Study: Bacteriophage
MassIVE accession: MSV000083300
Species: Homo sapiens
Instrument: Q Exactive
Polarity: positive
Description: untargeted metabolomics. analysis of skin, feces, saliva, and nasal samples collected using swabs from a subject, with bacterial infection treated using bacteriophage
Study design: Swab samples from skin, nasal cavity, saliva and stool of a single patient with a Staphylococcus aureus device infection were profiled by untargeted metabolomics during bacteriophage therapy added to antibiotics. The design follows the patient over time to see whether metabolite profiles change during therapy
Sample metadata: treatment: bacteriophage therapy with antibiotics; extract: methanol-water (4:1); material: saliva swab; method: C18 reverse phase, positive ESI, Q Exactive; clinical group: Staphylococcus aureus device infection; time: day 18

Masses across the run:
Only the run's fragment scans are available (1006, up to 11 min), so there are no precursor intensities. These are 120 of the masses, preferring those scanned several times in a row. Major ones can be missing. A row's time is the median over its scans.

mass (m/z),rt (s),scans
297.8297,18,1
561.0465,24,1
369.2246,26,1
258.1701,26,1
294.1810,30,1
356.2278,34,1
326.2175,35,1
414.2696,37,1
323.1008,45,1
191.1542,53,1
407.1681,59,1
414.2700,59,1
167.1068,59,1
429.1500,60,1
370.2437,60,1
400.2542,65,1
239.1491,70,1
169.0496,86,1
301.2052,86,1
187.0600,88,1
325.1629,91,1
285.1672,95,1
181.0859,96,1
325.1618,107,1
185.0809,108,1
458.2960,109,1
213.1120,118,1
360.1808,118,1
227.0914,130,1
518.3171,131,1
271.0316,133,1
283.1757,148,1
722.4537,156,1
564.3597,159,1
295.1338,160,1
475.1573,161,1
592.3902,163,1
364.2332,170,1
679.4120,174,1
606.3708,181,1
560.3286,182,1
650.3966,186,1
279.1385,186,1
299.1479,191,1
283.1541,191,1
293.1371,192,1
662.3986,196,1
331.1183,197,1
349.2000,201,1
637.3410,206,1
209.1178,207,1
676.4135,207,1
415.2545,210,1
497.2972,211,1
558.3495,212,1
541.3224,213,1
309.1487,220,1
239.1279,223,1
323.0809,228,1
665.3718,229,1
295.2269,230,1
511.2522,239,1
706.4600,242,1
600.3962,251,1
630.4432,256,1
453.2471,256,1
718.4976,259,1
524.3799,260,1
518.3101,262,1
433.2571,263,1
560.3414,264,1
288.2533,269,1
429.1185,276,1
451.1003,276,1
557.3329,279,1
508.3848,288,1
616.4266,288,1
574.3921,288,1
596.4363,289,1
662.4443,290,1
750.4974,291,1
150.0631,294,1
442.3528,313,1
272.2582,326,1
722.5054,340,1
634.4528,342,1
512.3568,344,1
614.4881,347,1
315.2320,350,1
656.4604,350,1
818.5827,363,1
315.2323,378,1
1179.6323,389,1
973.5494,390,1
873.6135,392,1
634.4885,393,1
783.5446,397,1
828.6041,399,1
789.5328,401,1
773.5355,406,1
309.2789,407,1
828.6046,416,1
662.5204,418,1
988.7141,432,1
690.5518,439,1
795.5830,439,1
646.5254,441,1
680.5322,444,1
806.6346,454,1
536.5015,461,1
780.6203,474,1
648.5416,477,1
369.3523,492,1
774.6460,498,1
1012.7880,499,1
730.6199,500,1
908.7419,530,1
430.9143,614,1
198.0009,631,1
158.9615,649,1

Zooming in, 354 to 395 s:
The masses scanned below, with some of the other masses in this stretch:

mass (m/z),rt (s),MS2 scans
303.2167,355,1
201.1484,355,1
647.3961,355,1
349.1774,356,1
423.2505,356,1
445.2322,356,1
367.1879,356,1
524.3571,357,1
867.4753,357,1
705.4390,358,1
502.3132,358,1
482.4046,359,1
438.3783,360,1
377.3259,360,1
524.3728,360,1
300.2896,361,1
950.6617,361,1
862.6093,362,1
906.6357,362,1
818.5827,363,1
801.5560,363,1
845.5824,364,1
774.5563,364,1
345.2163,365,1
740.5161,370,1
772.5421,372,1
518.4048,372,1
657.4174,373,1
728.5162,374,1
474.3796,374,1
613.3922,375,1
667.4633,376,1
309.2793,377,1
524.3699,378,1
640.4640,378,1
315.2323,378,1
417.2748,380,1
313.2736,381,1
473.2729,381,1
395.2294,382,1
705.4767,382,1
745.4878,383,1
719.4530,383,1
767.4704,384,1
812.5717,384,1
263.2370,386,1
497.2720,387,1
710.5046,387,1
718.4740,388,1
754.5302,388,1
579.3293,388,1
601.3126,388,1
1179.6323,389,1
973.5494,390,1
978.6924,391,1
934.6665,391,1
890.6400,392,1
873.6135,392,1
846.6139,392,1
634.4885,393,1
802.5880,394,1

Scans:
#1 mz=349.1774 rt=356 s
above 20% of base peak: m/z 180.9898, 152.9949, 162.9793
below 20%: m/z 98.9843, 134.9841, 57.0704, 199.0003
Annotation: The ion is C16H30O6P+. This ion alone may not settle the call. Estimated probability 0.90.
Annotated peaks:
  m/z 57.0704 C4H9+
  m/z 98.9843 H4O4P+
  m/z 134.9841 C3H4O4P+
  m/z 152.9949 C3H6O5P+ (C13H24O lost)
  m/z 162.9793 C4H4O5P+ (C12H26O lost)
  m/z 180.9898 C4H6O6P+ (C12H24 lost)

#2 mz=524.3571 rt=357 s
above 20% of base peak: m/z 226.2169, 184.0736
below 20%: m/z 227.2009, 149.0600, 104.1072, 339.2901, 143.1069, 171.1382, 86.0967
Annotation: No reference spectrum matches. Tentative formulas, best first: C29H50NO7+, score 0.36. Small ions: 104.1072 C5H14NO+.

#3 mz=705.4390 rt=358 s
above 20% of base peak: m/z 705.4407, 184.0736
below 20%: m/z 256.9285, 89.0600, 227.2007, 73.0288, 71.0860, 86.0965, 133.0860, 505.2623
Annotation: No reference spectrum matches. No formula scored well. Small ions: 133.0860 C6H13O3+, 89.0600 C4H9O2+, 86.0965 C5H12N+, 73.0288 C3H5O2+, 71.0860 C5H11+. Often a marker: 89.0600 (polyethylene glycol unit); isomers are possible.

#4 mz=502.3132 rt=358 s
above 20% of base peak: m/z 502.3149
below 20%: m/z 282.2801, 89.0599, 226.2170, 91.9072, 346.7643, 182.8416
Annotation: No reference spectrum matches. Tentative formulas, best first: C22H49NO9P+, score 0.09. Small ions: 89.0599 C4H9O2+. Often a marker: 89.0599 (polyethylene glycol unit); isomers are possible.

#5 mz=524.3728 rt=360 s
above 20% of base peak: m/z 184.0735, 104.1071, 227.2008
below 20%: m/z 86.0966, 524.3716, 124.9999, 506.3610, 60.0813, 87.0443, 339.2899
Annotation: Level 3: LPC 18:0 | C26H54NO7P | [M+H]+.
Annotated peaks:
  m/z 60.0813 C3H10N+
  m/z 86.0966 C5H12N+
  m/z 87.0443 C4H7O2+
  m/z 104.1071 C5H14NO+
  m/z 124.9999 C2H6O4P+
  m/z 184.0735 C5H15NO4P+
  m/z 227.2008 C14H27O2+
  m/z 506.3610 C26H53NO6P+ (H2O lost)
  m/z 524.3716 C26H55NO7P+ precursor

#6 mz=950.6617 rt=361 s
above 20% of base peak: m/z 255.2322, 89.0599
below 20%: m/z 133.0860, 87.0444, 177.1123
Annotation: Likely CCCCCCCCCCCCCC(=O)OCCOCCOCCOCCOCCOCCOCCOCCOCCOCCOCCOCCOCCOCCOCCOCCO or a close isomer (C46H92O18, [M+NH4]+). Estimated probability 0.75. Likely class: Fatty Acyls.
Annotated peaks:
  m/z 89.0599 C4H9O2+
  m/z 133.0860 C6H13O3+
  m/z 255.2322 C16H31O2+

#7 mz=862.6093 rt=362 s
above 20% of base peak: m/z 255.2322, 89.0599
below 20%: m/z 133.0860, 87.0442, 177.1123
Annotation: Likely CCCCCCCCCCCCCC(=O)OCCOCCOCCOCCOCCOCCOCCOCCOCCOCCOCCOCCOCCOCCO or a close isomer (C42H84O16, [M+NH4]+). Estimated probability 0.77. Likely class: Fatty Acyls.
Annotated peaks:
  m/z 89.0599 C4H9O2+
  m/z 133.0860 C6H13O3+
  m/z 255.2322 C16H31O2+

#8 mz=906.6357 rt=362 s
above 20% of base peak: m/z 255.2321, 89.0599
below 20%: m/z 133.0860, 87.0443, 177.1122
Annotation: Likely CCCCCCCCCCCCCC(=O)OCCOCCOCCOCCOCCOCCOCCOCCOCCOCCOCCOCCOCCOCCOCCO or a close isomer (C44H88O17, [M+NH4]+). Estimated probability 0.77. Likely class: Fatty Acyls.
Annotated peaks:
  m/z 89.0599 C4H9O2+
  m/z 133.0860 C6H13O3+
  m/z 255.2321 C16H31O2+

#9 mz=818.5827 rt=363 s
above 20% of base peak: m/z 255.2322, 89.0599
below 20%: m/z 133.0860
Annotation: Likely CCCCCCCCCCCCCC(=O)OCCOCCOCCOCCOCCOCCOCCOCCOCCOCCOCCOCCOCCO or a close isomer (C40H80O15, [M+NH4]+). Estimated probability 0.77. Likely class: Fatty Acyls.
Annotated peaks:
  m/z 89.0599 C4H9O2+
  m/z 133.0860 C6H13O3+
  m/z 255.2322 C16H31O2+

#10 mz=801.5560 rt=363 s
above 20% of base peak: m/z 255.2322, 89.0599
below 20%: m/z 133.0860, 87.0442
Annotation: Elutes with scan 9, and the two masses fit one molecule, C40H80O15, as [M+NH4]+ there and [M+H]+ here. Likely CCCCCCCCCCCCCC(=O)OCCOCCOCCOCCOCCOCCOCCOCCOCCOCCOCCOCCOCCO or a close isomer (C40H80O15, [M+H]+). Estimated probability 0.75.
Annotated peaks:
  m/z 89.0599 C4H9O2+
  m/z 133.0860 C6H13O3+
  m/z 255.2322 C16H31O2+

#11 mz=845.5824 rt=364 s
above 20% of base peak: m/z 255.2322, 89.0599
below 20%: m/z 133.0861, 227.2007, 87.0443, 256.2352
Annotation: Elutes with scan 7, and the two masses fit one molecule, C42H84O16, as [M+NH4]+ there and [M+H]+ here. Tentatively CCCCCCCCCCCCCC(=O)OCCOCCOCCOCCOCCOCCOCCOCCOCCOCCOCCOCCOCCOCCO or a related isomer (C42H84O16, [M+H]+). Estimated probability 0.61.
Annotated peaks:
  m/z 89.0599 C4H9O2+
  m/z 133.0861 C6H13O3+
  m/z 255.2322 C16H31O2+

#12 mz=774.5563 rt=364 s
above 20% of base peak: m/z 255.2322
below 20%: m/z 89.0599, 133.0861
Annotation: Likely CCCCCCCCCCCCCC(=O)OCCOCCOCCOCCOCCOCCOCCOCCOCCOCCOCCOCCO or a close isomer (C38H76O14, [M+NH4]+). Estimated probability 0.71.
Annotated peaks:
  m/z 89.0599 C4H9O2+
  m/z 133.0861 C6H13O3+
  m/z 255.2322 C16H31O2+

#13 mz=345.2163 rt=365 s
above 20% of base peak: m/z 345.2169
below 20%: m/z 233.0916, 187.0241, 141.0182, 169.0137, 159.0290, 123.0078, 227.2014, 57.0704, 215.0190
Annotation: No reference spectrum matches. No formula scored well. Small ions: 57.0704 C4H9+.

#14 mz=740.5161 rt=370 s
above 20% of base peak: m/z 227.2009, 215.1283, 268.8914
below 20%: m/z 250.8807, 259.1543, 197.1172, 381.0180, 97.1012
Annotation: Ion C37H74NO13+, likely [M+NH4]+ of C37H70O13; structure open. Estimated probability 0.89.
Chance of each structure for C37H70O13 [M+NH4]+:
  CCCCCCCCCCCC(=O)OCCOCCOCCOCCOCCOCCOCCOCCOC(=O)CCCCCCCC(=O)O (in silico), p=15%
  C#CCOCCOCCOCCOCCOCCOCCOCCOCCOCCOCCOCCOC(=O)CCCCCCCCCCC, p=3%
  other, p=82%
Annotated peaks:
  m/z 215.1283 C11H19O4+
  m/z 227.2009 C14H27O2+
  m/z 259.1543 C13H23O5+

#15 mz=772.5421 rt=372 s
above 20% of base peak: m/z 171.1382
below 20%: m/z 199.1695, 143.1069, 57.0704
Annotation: Tentatively CCCCCCCC(=O)OCCOCCOCCOCCOCCOCCOCCOCCOCCOCCOCCOC(=O)CCCCCCC or a related isomer (C38H74O14, [M+NH4]+). Estimated probability 0.52.
Chance of each structure for C38H74O14 [M+NH4]+:
  CCCCCCCC(=O)OCCOCCOCCOCCOCCOCCOCCOCCOCCOCCOCCOC(=O)CCCCCCC, p=28%
  CCCCCCCCCC(=O)OCCOCCOCCOCCOCCOCCOCCOCCOCCOCCOCCOC(=O)CCCCC, p=24%
  CCCCCCCC(=O)OCCOCCOCCOCCOCCOCCOCCOCCOCCOCCOCCOC(=O)C(CC)CCCC, p=14%
  CCCCC(CC)C(=O)OCCOCCOCCOCCOCCOCCOCCOCCOCCOCCOCCOC(=O)C(CC)CCCC, p=5%
  other, p=29%
Annotated peaks:
  m/z 143.1069 C8H15O2+
  m/z 171.1382 C10H19O2+
  m/z 199.1695 C12H23O2+

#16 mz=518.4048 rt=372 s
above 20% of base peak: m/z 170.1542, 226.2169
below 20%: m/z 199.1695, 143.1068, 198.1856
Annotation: Tentative composition C28H56NO7+. Estimated probability 0.71.
Annotated peaks:
  m/z 143.1068 C8H15O2+
  m/z 170.1542 C10H20NO+
  m/z 198.1856 C12H24NO+
  m/z 199.1695 C12H23O2+
  m/z 226.2169 C14H28NO+

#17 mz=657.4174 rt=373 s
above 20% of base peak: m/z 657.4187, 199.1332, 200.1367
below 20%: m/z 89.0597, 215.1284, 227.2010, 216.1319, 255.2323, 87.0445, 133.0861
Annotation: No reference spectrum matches. No formula scored well. Small ions: 133.0861 C6H13O3+, 89.0597 C4H9O2+, 87.0445 C4H7O2+. Often a marker: 133.0861 (polyethylene glycol unit), 89.0597 (polyethylene glycol unit); isomers are possible.

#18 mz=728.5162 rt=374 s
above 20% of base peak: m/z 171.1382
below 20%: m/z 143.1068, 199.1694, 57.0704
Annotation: Ion C36H74NO13+, likely [M+NH4]+ of C36H70O13; structure open. Estimated probability 0.96.
Chance of each structure for C36H70O13 [M+NH4]+:
  CCCCCCCC(=O)OCCOCCOCCOCCOCCOCCOCCOCCOCCOCCOC(=O)CCCCCCC, p=45%
  CCCCCCCC(=O)OCCOCCOCCOCCOCCOCCOCCOCCOCCOCCOC(=O)C(CC)CCCC, p=15%
  CCCCC(CC)C(=O)OCCOCCOCCOCCOCCOCCOCCOCCOCCOCCOC(=O)C(CC)CCCC, p=4%
  other, p=36%
Annotated peaks:
  m/z 143.1068 C8H15O2+
  m/z 171.1382 C10H19O2+
  m/z 199.1694 C12H23O2+

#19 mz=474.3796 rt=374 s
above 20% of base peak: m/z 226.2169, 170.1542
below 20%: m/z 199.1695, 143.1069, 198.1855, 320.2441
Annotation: Formula only (level 4): ion C26H52NO6+; adduct uncertain.
Annotated peaks:
  m/z 143.1069 C8H15O2+
  m/z 170.1542 C10H20NO+
  m/z 198.1855 C12H24NO+
  m/z 199.1695 C12H23O2+
  m/z 226.2169 C14H28NO+

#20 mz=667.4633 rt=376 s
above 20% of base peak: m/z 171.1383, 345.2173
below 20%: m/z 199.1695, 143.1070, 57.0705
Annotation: Tentative composition C34H67O12+. Estimated probability 0.64.
Chance of each structure for C34H66O12 [M+H]+:
  CCCCCCCCCC(=O)OCCOCCOCCOCCOCCOCCOCCOCCOCCOC(=O)CCCCC, p=18%
  CCCCCCCC(=O)OCCOCCOCCOCCOCCOCCOCCOCCOCCOC(=O)CCCCCCC, p=9%
  other, p=73%
Annotated peaks:
  m/z 57.0705 C4H9+
  m/z 143.1070 C8H15O2+
  m/z 171.1383 C10H19O2+
  m/z 199.1695 C12H23O2+

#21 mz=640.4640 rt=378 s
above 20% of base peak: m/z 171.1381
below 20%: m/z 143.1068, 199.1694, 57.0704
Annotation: Tentatively CCCCCCCC(=O)OCCOCCOCCOCCOCCOCCOCCOCCOC(=O)CCCCCCC or a related isomer (C32H62O11, [M+NH4]+). Estimated probability 0.53. Likely class: Fatty Acyls.
Chance of each structure for C32H62O11 [M+NH4]+:
  CCCCCCCC(=O)OCCOCCOCCOCCOCCOCCOCCOCCOC(=O)CCCCCCC, p=35%
  CCCCCCCCCC(=O)OCCOCCOCCOCCOCCOCCOCCOCCOC(=O)CCCCC, p=32%
  other, p=33%
Annotated peaks:
  m/z 143.1068 C8H15O2+
  m/z 171.1381 C10H19O2+
  m/z 199.1694 C12H23O2+

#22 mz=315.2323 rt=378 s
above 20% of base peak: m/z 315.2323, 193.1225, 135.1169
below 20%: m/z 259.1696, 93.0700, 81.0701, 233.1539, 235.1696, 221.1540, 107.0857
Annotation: Ion C21H31O2+, likely [M+H]+ of C21H30O2; structure open. Estimated probability 0.94.
Chance of each structure for C21H30O2 [M+H]+:
  delta9-Tetrahydrocannabinol, CCCCCc1cc(O)c2c(c1)OC(C)(C)C1CCC(C)=CC21, p=21%
  Cannabidiol, C=C(C)C1CCC(C)=CC1c1c(O)cc(CCCCC)cc1O, p=19%
  Isotetrahydrocannabinol, C=C(C)C1CCC2(C)CC1c1c(O)cc(CCCCC)cc1O2, p=4%
  C=C(C)C1CCC=C(C)C1c1c(O)cc(CCCCC)cc1O, p=4%
  CC=CC1CCC(C)=CC1c1c(O)cc(CCCCC)cc1O, p=4%
  other, p=48%
Annotated peaks:
  m/z 81.0701 C6H9+
  m/z 93.0700 C7H9+
  m/z 107.0857 C8H11+
  m/z 135.1169 C10H15+ (C11H16O2 lost)
  m/z 193.1225 C12H17O2+ (C9H14 lost)
  m/z 221.1540 C14H21O2+ (C7H10 lost)
  m/z 233.1539 C15H21O2+ (C6H10 lost)
  m/z 235.1696 C15H23O2+ (C6H8 lost)
  m/z 259.1696 C17H23O2+ (C4H8 lost)
  m/z 315.2323 C21H31O2+ precursor

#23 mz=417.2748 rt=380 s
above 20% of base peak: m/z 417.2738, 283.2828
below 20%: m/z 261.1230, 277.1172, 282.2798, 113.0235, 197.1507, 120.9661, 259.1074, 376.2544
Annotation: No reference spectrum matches. No formula scored well. Small ions: 113.0235 C5H5O3+.

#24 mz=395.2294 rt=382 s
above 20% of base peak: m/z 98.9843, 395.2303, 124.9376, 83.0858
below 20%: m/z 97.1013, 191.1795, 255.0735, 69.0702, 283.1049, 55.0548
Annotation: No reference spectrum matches. No formula scored well. Small ions: 97.1013 C7H13+, 83.0858 C6H11+, 69.0702 C5H9+.

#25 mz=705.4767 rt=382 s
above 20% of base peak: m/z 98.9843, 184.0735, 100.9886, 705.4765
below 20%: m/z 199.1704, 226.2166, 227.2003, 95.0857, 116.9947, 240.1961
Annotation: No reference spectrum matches. No formula scored well. Small ions: 95.0857 C7H11+.

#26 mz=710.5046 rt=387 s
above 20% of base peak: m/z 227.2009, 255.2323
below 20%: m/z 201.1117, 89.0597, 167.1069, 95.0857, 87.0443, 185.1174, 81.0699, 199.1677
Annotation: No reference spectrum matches. Tentative formulas, best first: C36H72NO12+, score 0.70. The first would be C36H68O12 as [M+NH4]+. Assuming C36H72NO12+: fragments: 255.2323 C16H31O2+, 227.2009 C14H27O2+, 201.1117 C10H17O4+, 185.1174 C10H17O3+, 167.1069 C10H15O2+, 95.0857 C7H11+, 89.0597 C4H9O2+, 87.0443 C4H7O2+.

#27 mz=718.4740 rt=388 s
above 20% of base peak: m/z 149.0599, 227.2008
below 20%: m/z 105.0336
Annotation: Tentatively CCCCCCCCCCCC(=O)OCCOCCOCCOCCOCCOCCOCCOCCOCCOC(=O)c1ccccc1 or a related isomer (C37H64O12, [M+NH4]+). Estimated probability 0.67. Likely class: Benzene and substituted derivatives.
Annotated peaks:
  m/z 105.0336 C7H5O+
  m/z 149.0599 C9H9O2+
  m/z 227.2008 C14H27O2+

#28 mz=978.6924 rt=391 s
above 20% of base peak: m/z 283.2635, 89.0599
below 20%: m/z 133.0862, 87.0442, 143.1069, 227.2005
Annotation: Ion C48H100NO18+, likely [M+NH4]+ of C48H96O18; structure open. Estimated probability 0.91.
Chance of each structure for C48H96O18 [M+NH4]+:
  CCCCCCCCCCCCCCCC(=O)OCCOCCOCCOCCOCCOCCOCCOCCOCCOCCOCCOCCOCCOCCOCCOCCO (in silico), p=22%
  other, p=78%
Annotated peaks:
  m/z 87.0442 C4H7O2+
  m/z 89.0599 C4H9O2+
  m/z 133.0862 C6H13O3+
  m/z 143.1069 C8H15O2+
  m/z 283.2635 C18H35O2+

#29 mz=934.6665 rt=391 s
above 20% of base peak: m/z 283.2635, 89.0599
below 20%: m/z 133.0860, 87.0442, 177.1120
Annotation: Likely CCCCCCCCCCCCCCCC(=O)OCCOCCOCCOCCOCCOCCOCCOCCOCCOCCOCCOCCOCCOCCOCCO or a close isomer (C46H92O17, [M+NH4]+). Estimated probability 0.71.
Annotated peaks:
  m/z 87.0442 C4H7O2+
  m/z 89.0599 C4H9O2+
  m/z 133.0860 C6H13O3+
  m/z 283.2635 C18H35O2+

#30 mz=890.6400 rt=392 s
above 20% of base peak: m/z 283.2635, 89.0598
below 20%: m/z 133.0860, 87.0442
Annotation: Likely CCCCCCCCCCCCCCCC(=O)OCCOCCOCCOCCOCCOCCOCCOCCOCCOCCOCCOCCOCCOCCO or a close isomer (C44H88O16, [M+NH4]+). Estimated probability 0.73.
Annotated peaks:
  m/z 89.0598 C4H9O2+
  m/z 133.0860 C6H13O3+
  m/z 283.2635 C18H35O2+

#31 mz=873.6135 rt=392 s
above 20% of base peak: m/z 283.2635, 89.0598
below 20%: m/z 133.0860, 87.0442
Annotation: Comes out with scan 30, and the two masses fit one molecule, C44H88O16, as [M+NH4]+ there and [M+H]+ here. Tentatively CCCCCCCCCCCCCCCC(=O)OCCOCCOCCOCCOCCOCCOCCOCCOCCOCCOCCOCCOCCOCCO or a related isomer (C44H88O16, [M+H]+). Estimated probability 0.63.
Annotated peaks:
  m/z 87.0442 C4H7O2+
  m/z 89.0598 C4H9O2+
  m/z 133.0860 C6H13O3+
  m/z 283.2635 C18H35O2+

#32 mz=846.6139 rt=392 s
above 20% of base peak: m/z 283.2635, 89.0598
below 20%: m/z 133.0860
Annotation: Likely CCCCCCCCCCCCCCCC(=O)OCCOCCOCCOCCOCCOCCOCCOCCOCCOCCOCCOCCOCCO or a close isomer (C42H84O15, [M+NH4]+). Estimated probability 0.74. Likely class: Fatty Acyls.
Annotated peaks:
  m/z 89.0598 C4H9O2+
  m/z 133.0860 C6H13O3+
  m/z 283.2635 C18H35O2+

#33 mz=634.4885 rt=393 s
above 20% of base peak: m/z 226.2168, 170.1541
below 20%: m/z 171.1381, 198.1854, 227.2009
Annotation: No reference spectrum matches. Tentative formulas, best first: C34H68NO9+, score 0.87. The first would be C34H64O9 as [M+NH4]+. Assuming C34H68NO9+: peaks explained: 227.2009 C14H27O2+, 226.2168 C14H28NO+, 198.1854 C12H24NO+, 171.1381 C10H19O2+, 170.1541 C10H20NO+.

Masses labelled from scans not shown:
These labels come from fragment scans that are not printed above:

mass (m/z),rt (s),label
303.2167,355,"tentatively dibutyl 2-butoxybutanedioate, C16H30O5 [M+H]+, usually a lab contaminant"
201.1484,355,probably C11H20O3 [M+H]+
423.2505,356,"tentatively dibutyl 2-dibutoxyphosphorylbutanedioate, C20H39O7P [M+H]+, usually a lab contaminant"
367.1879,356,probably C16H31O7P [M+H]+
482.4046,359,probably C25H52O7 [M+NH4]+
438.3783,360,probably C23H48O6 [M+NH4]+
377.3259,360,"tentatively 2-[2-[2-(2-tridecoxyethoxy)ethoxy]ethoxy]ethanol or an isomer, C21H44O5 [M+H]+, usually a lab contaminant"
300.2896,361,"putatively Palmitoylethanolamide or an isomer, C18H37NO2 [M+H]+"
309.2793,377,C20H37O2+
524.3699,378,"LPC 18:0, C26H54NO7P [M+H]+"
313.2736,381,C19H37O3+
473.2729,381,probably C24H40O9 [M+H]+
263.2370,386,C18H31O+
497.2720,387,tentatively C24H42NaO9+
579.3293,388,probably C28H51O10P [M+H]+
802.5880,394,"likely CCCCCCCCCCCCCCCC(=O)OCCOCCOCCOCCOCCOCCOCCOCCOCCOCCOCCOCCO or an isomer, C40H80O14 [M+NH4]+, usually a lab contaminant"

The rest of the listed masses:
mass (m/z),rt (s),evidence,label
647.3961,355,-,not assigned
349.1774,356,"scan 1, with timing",probably [M+H-H2O]+ of the molecule that gives 367.1879 (C16H31O7P)
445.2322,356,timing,"probably [M+Na]+ of the molecule that gives 423.2505 (tentatively dibutyl 2-dibutoxyphosphorylbutanedioate), usually a lab contaminant"
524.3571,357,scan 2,not assigned
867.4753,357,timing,"probably [2M+Na]+ of the molecule that gives 423.2505 (tentatively dibutyl 2-dibutoxyphosphorylbutanedioate), usually a lab contaminant"
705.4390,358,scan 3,not assigned
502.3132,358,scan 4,not assigned
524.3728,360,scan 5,"LPC 18:0, C26H54NO7P [M+H]+"
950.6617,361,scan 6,"likely CCCCCCCCCCCCCC(=O)OCCOCCOCCOCCOCCOCCOCCOCCOCCOCCOCCOCCOCCOCCOCCOCCO or an isomer, C46H92O18 [M+NH4]+, usually a lab contaminant"
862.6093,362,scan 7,"likely CCCCCCCCCCCCCC(=O)OCCOCCOCCOCCOCCOCCOCCOCCOCCOCCOCCOCCOCCOCCO or an isomer, C42H84O16 [M+NH4]+, usually a lab contaminant"
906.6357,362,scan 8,"likely CCCCCCCCCCCCCC(=O)OCCOCCOCCOCCOCCOCCOCCOCCOCCOCCOCCOCCOCCOCCOCCO or an isomer, C44H88O17 [M+NH4]+, usually a lab contaminant"
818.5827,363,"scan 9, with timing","probably [M+NH4]+ of the molecule that gives 801.5560 (C40H80O15), usually a lab contaminant"
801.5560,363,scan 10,"likely CCCCCCCCCCCCCC(=O)OCCOCCOCCOCCOCCOCCOCCOCCOCCOCCOCCOCCOCCO or an isomer, C40H80O15 [M+H]+, usually a lab contaminant"
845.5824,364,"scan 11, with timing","probably [M+H]+ of the molecule that gives 862.6093 (C42H84O16), usually a lab contaminant"
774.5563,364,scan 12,"likely CCCCCCCCCCCCCC(=O)OCCOCCOCCOCCOCCOCCOCCOCCOCCOCCOCCOCCO or an isomer, C38H76O14 [M+NH4]+, usually a lab contaminant"
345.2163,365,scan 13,not assigned
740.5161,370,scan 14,probably C37H70O13 [M+NH4]+
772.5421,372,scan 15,"tentatively CCCCCCCC(=O)OCCOCCOCCOCCOCCOCCOCCOCCOCCOCCOCCOC(=O)CCCCCCC or an isomer, C38H74O14 [M+NH4]+, usually a lab contaminant"
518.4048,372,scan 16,tentatively C28H56NO7+
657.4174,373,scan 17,not assigned
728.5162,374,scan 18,probably C36H70O13 [M+NH4]+
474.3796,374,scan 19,C26H52NO6+
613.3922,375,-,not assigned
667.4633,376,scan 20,tentatively C34H67O12+
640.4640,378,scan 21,"tentatively CCCCCCCC(=O)OCCOCCOCCOCCOCCOCCOCCOCCOC(=O)CCCCCCC or an isomer, C32H62O11 [M+NH4]+, usually a lab contaminant"
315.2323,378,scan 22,probably C21H30O2 [M+H]+
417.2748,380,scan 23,not assigned
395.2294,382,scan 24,not assigned
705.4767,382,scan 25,not assigned
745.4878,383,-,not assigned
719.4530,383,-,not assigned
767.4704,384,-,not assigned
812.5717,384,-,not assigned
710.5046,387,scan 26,not assigned
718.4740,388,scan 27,"tentatively CCCCCCCCCCCC(=O)OCCOCCOCCOCCOCCOCCOCCOCCOCCOC(=O)c1ccccc1 or an isomer, C37H64O12 [M+NH4]+, usually a lab contaminant"
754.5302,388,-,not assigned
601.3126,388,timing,probably [M+Na]+ of the molecule that gives 579.3293 (C28H51O10P)
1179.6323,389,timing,probably [2M+Na]+ of the molecule that gives 579.3293 (C28H51O10P)
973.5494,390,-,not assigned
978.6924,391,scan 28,probably C48H96O18 [M+NH4]+
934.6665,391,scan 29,"likely CCCCCCCCCCCCCCCC(=O)OCCOCCOCCOCCOCCOCCOCCOCCOCCOCCOCCOCCOCCOCCOCCO or an isomer, C46H92O17 [M+NH4]+, usually a lab contaminant"
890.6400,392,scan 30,"likely CCCCCCCCCCCCCCCC(=O)OCCOCCOCCOCCOCCOCCOCCOCCOCCOCCOCCOCCOCCOCCO or an isomer, C44H88O16 [M+NH4]+, usually a lab contaminant"
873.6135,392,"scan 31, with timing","probably [M+H]+ of the molecule that gives 890.6400 (C44H88O16), usually a lab contaminant"
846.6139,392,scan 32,"likely CCCCCCCCCCCCCCCC(=O)OCCOCCOCCOCCOCCOCCOCCOCCOCCOCCOCCOCCOCCO or an isomer, C42H84O15 [M+NH4]+, usually a lab contaminant"
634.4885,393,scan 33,not assigned

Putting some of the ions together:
- At 356 s, 3 masses probably come from one molecule, tentatively dibutyl 2-dibutoxyphosphorylbutanedioate (C20H39O7P), usually a lab contaminant: 423.2505 [M+H]+, 445.2322 [M+Na]+ and 867.4753 [2M+Na]+.
- At 356 s, 2 masses probably come from one molecule, C16H31O7P: 367.1879 [M+H]+ and 349.1774 [M+H-H2O]+.
- At 362 s, 2 masses probably come from one molecule, likely CCCCCCCCCCCCCC(=O)OCCOCCOCCOCCOCCOCCOCCOCCOCCOCCOCCOCCOCCOCCO or an isomer (C42H84O16), usually a lab contaminant: 862.6093 [M+NH4]+ and 845.5824 [M+H]+.
- At 363 s, 2 masses probably come from one molecule, likely CCCCCCCCCCCCCC(=O)OCCOCCOCCOCCOCCOCCOCCOCCOCCOCCOCCOCCOCCO or an isomer (C40H80O15), usually a lab contaminant: 801.5560 [M+H]+ and 818.5827 [M+NH4]+.
- At 388 s, 3 masses probably come from one molecule, C28H51O10P: 579.3293 [M+H]+, 601.3126 [M+Na]+ and 1179.6323 [2M+Na]+.
- At 392 s, 2 masses probably come from one molecule, likely CCCCCCCCCCCCCCCC(=O)OCCOCCOCCOCCOCCOCCOCCOCCOCCOCCOCCOCCOCCOCCO or an isomer (C44H88O16), usually a lab contaminant: 890.6400 [M+NH4]+ and 873.6135 [M+H]+.